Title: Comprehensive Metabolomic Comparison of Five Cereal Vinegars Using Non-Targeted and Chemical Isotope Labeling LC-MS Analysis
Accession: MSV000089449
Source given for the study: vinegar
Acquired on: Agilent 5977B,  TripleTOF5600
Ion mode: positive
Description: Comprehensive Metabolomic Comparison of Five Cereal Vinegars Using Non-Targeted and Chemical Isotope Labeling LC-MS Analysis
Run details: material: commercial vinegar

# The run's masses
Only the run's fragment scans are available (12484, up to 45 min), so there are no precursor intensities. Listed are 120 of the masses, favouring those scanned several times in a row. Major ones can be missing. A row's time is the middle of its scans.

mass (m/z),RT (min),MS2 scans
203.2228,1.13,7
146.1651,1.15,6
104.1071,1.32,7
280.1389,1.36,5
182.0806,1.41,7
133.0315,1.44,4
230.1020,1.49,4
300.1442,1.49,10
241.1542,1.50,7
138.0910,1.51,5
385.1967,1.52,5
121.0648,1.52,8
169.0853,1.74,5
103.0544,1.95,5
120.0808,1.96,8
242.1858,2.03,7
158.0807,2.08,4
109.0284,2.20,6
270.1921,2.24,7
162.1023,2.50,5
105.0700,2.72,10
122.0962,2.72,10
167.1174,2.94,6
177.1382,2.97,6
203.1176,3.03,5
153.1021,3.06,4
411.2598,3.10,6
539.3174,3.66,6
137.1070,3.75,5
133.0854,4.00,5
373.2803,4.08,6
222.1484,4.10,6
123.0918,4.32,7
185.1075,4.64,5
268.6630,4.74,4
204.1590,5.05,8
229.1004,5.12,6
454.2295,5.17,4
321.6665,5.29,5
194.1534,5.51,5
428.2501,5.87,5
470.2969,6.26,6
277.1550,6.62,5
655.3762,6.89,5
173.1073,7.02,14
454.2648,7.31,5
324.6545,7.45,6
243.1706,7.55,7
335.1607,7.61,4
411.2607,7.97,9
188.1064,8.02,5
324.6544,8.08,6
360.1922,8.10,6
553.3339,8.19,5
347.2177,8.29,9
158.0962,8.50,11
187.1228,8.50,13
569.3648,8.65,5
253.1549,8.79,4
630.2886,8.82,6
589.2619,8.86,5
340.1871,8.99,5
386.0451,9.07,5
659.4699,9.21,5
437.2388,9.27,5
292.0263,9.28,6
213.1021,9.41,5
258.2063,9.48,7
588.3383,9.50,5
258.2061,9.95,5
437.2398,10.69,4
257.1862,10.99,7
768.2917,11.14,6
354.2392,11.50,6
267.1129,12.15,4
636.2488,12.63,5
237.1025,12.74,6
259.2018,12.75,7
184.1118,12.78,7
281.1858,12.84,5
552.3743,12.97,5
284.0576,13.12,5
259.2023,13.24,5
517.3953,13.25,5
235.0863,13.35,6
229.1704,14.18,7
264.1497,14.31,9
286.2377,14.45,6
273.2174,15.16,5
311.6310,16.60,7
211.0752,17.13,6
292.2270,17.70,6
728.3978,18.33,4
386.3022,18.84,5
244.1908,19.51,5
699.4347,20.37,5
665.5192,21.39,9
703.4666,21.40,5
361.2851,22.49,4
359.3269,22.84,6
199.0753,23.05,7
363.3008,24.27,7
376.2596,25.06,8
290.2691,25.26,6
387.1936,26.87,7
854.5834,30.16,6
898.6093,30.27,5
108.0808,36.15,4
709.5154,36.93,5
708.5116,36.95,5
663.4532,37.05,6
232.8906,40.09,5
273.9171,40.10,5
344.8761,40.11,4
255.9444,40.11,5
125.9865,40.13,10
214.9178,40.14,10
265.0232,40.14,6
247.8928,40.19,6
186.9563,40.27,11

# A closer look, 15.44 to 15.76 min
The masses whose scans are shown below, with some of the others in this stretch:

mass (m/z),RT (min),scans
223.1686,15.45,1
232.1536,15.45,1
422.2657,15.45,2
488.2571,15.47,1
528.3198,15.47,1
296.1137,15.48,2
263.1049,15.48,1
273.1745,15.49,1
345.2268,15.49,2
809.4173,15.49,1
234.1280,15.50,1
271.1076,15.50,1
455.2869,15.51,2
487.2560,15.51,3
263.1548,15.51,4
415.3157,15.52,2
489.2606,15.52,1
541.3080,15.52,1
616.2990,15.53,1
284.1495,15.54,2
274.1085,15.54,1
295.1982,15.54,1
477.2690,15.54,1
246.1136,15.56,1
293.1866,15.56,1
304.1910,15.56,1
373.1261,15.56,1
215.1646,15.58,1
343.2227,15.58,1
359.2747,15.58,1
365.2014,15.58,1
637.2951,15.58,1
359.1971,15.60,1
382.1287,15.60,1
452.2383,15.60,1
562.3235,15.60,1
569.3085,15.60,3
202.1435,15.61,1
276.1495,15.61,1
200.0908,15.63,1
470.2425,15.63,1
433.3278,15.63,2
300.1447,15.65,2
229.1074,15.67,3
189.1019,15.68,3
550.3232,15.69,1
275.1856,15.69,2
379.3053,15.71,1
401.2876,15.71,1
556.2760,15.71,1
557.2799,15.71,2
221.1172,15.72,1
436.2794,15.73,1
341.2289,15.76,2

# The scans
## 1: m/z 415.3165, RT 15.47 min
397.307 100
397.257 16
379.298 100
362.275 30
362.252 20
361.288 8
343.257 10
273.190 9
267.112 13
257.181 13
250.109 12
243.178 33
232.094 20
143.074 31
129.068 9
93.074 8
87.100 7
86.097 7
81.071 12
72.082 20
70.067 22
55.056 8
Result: Neutral losses: H2O to 397.307, 2 H2O to 379.298. Small ions: 86.097 C5H12N+, 72.082 C4H10N+.

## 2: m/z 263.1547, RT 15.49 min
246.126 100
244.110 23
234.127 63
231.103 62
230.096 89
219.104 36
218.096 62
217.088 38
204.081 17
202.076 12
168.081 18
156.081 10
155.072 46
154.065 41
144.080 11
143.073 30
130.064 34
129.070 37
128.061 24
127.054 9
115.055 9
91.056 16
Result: The ion is C18H19N2+.
Fragment ions: m/z 115.055 C9H7+; m/z 127.054 C10H7+; m/z 128.061 C10H8+•; m/z 129.070 C10H9+; m/z 130.064 C9H8N+; m/z 143.073 C10H9N+•; m/z 144.080 C10H10N+; m/z 154.065 C11H8N+; m/z 155.072 C11H9N+•; m/z 156.081 C11H10N+; m/z 168.081 C12H10N+ loss of C6H9N; m/z 202.076 C16H10+•; m/z 204.081 C15H10N+ loss of C3H9N; m/z 217.088 C16H11N+•; m/z 218.096 C16H12N+ loss of C2H7N; m/z 219.104 C16H13N+•; m/z 231.103 C17H13N+•; m/z 234.127 C17H16N+ loss of CH3N; m/z 246.126 C18H16N+ loss of NH3

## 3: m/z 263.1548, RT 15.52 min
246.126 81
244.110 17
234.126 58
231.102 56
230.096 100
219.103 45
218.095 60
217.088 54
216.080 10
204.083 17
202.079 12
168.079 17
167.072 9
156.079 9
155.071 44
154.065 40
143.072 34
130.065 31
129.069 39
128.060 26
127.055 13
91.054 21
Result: C18H19N2+; most likely C18H18N2 as [M+H]+. No structure assigned.
Fragment ions: m/z 91.054 C7H7+; m/z 127.055 C10H7+; m/z 129.069 C10H9+; m/z 130.065 C9H8N+; m/z 143.072 C10H9N+•; m/z 154.065 C11H8N+; m/z 202.079 C16H10+•; m/z 217.088 C16H11N+•; m/z 218.095 C16H12N+ loss of C2H7N; m/z 219.103 C16H13N+•; m/z 246.126 C18H16N+ loss of NH3

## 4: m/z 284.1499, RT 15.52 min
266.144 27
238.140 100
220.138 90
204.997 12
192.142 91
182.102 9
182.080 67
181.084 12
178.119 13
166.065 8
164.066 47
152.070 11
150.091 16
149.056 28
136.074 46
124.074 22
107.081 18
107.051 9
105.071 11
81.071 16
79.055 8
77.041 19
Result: Ion formula probably C14H22NO5+. The call may need more than this one scan. Some main peaks are unassigned, so the spectrum may be mixed.

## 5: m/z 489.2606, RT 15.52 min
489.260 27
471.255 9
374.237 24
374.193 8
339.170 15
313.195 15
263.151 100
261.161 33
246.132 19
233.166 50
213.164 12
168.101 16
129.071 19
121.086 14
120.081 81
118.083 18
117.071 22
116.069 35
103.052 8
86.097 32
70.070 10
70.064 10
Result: C25H35N4O6+; most likely C25H34N4O6 as [M+H]+. No structure assigned. The selected precursor is its M+2 isotope peak.

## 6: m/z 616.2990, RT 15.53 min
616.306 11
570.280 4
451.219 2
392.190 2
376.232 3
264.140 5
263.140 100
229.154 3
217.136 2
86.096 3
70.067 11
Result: C30H42N5O9+; most likely C30H41N5O9 as [M+H]+. No structure assigned.
Fragment ions: m/z 263.140 C14H19N2O3+; m/z 264.140 C18H18NO+

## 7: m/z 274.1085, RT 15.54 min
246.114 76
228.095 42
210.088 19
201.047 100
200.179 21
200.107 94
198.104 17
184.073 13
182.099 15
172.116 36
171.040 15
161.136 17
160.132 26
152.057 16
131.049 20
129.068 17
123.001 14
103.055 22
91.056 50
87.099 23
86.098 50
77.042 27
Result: Neutral losses: CO to 246.114. Small ions: 103.055 C8H7+.

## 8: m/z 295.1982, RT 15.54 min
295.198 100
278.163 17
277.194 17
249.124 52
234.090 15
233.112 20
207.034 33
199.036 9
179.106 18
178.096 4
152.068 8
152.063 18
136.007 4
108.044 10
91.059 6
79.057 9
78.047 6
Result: The ion is C14H28N2NaO3+. Another ion of the same compound would help confirm this.

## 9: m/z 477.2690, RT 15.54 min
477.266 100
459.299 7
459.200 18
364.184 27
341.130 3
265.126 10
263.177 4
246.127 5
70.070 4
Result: C22H38N4NaO6+; most likely C22H38N4O6 as [M+Na]+. No structure assigned. Another ion of the same compound would help confirm this.
Fragment ions: m/z 265.126 C10H18N4NaO3+; m/z 477.266 C22H38N4NaO6+ (precursor)

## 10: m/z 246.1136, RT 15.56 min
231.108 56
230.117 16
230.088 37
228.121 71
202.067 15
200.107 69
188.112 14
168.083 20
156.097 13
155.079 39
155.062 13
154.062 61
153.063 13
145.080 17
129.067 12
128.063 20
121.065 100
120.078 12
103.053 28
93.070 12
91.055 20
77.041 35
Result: Neutral losses: CH2O2 to 200.107. Small ions: 93.070 C7H9+, 91.055 C7H7+.

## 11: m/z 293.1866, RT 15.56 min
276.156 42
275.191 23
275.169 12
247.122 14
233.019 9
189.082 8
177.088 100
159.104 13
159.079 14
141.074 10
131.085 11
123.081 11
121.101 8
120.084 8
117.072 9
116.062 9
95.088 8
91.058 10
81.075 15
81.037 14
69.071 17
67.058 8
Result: C16H25N2O3+; most likely C16H24N2O3 as [M+H]+. No structure assigned. Some main peaks are unassigned, so the spectrum may be mixed.

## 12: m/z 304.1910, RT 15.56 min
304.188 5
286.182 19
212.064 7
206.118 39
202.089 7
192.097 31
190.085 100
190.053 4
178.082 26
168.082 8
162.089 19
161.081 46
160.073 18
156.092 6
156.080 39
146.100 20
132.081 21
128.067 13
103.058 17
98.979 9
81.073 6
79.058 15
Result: The ion is C18H26NO3+.
Fragment ions: m/z 132.081 C9H10N+; m/z 156.080 C11H10N+; m/z 190.085 C11H12NO2+; m/z 206.118 C12H16NO2+ loss of C6H10O; m/z 286.182 C18H24NO2+ loss of H2O; m/z 304.188 C18H26NO3+ (precursor)

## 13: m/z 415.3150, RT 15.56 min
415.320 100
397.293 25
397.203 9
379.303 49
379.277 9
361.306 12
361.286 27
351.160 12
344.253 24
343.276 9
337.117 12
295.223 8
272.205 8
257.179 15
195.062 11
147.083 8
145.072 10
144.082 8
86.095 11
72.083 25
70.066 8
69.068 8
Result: Neutral losses: 3 H2O to 361.286. Small ions: 144.082 C10H10N+, 70.066 C4H8N+.

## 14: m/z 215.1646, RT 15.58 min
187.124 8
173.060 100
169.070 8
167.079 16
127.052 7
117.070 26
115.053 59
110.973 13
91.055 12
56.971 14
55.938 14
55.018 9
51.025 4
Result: Small ions: 55.018 C3H3O+.

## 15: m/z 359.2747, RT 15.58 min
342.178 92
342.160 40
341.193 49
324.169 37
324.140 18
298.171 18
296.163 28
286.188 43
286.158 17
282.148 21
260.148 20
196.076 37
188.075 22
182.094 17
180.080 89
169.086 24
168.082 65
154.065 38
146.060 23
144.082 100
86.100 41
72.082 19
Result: Small ions: 144.082 C10H10N+.

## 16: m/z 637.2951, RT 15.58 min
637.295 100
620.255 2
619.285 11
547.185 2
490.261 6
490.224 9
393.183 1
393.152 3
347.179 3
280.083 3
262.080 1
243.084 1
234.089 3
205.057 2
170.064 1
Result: C30H42N6NaO8+; most likely C30H42N6O8 as [M+Na]+. No structure assigned. Another ion of the same compound would help confirm this.
Fragment ions: m/z 619.285 C30H40N6NaO7+ loss of H2O; m/z 637.295 C30H42N6NaO8+ (precursor)

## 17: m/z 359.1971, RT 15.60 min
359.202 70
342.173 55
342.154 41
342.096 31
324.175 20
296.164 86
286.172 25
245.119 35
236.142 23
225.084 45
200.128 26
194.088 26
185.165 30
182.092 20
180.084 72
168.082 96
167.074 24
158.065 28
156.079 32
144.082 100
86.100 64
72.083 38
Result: Small ions: 144.082 C10H10N+.

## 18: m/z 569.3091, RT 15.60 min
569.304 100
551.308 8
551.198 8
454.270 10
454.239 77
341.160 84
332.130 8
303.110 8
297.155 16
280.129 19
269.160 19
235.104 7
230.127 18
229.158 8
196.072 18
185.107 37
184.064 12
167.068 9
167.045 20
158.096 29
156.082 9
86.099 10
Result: C29H41N6O6+; most likely C29H40N6O6 as [M+H]+. No structure assigned. A better scan would help confirm this.
Fragment ions: m/z 156.082 C11H10N+; m/z 158.096 C11H12N+; m/z 167.045 C7H7N2O3+; m/z 184.064 C11H8N2O+•; m/z 185.107 C12H13N2+; m/z 196.072 C8H10N3O3+; m/z 229.158 C16H21O+; m/z 235.104 C7H15N4O5+; m/z 269.160 C12H21N4O3+; m/z 280.129 C13H18N3O4+; m/z 297.155 C13H21N4O4+; m/z 332.130 C21H18NO3+; m/z 341.160 C18H21N4O3+; m/z 454.239 C28H30N4O2+•; m/z 569.304 C29H41N6O6+ (precursor)

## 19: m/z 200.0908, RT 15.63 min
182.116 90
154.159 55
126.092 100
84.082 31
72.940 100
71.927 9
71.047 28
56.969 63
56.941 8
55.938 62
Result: Neutral losses: C2H2O3 to 126.092.

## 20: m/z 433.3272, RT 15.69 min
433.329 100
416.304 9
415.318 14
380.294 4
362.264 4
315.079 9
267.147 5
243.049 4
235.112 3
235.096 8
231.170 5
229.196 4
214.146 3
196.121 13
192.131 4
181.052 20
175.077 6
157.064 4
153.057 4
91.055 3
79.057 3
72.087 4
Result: Neutral losses: H2O to 415.318. Small ions: 91.055 C7H7+.

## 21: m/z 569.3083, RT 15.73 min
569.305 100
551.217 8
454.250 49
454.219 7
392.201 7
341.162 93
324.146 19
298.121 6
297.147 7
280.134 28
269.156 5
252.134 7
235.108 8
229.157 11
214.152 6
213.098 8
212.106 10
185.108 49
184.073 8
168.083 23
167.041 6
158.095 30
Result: C29H41N6O6+; most likely C29H40N6O6 as [M+H]+. No structure assigned.
Fragment ions: m/z 158.095 C11H12N+; m/z 185.108 C12H13N2+; m/z 213.098 C8H13N4O3+; m/z 229.157 C14H19N3+•; m/z 235.108 C12H15N2O3+; m/z 252.134 C12H18N3O3+; m/z 280.134 C18H18NO2+; m/z 569.305 C29H41N6O6+ (precursor)

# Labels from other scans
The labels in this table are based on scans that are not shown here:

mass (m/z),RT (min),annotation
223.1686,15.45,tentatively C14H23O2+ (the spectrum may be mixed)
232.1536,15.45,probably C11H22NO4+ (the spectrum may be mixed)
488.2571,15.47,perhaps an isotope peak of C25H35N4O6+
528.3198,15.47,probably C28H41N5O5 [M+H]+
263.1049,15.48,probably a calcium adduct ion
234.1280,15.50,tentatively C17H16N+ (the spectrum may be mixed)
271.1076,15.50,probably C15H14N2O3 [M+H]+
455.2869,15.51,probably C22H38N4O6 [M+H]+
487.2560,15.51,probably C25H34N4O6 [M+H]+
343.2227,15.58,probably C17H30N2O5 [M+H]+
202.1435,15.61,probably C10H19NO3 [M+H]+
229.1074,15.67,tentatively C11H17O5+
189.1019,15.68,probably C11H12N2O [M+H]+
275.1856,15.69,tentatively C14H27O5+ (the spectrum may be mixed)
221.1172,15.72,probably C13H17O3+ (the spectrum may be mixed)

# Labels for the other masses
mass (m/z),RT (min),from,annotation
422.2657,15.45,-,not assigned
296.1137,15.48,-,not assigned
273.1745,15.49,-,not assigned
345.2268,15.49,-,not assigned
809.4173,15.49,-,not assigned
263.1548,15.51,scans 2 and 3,probably C18H18N2 [M+H]+
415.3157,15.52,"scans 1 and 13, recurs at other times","not assigned (perhaps background, or a peak's tail)"
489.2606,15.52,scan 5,perhaps an isotope peak of C25H35N4O6+
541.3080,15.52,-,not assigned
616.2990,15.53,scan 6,probably C30H41N5O9 [M+H]+
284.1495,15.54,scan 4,tentatively C14H22NO5+ (the spectrum may be mixed)
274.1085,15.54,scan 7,not assigned
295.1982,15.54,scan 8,probably C14H28N2NaO3+
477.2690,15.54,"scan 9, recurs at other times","probably C22H38N4O6 [M+Na]+ (perhaps background, or a peak's tail)"
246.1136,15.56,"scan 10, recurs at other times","not assigned (perhaps background, or a peak's tail)"
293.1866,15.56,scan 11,probably C16H24N2O3 [M+H]+ (the spectrum may be mixed)
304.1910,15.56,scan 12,C18H26NO3+
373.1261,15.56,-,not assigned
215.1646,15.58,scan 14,not assigned
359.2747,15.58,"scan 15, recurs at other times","not assigned (perhaps background, or a peak's tail)"
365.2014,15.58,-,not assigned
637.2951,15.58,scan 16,probably C30H42N6O8 [M+Na]+
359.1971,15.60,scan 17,not assigned
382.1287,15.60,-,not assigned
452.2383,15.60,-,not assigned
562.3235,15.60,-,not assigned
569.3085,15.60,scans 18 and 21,probably C29H40N6O6 [M+H]+
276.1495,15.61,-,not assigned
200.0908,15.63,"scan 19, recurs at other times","not assigned (perhaps background, or a peak's tail)"
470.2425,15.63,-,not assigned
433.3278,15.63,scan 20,not assigned
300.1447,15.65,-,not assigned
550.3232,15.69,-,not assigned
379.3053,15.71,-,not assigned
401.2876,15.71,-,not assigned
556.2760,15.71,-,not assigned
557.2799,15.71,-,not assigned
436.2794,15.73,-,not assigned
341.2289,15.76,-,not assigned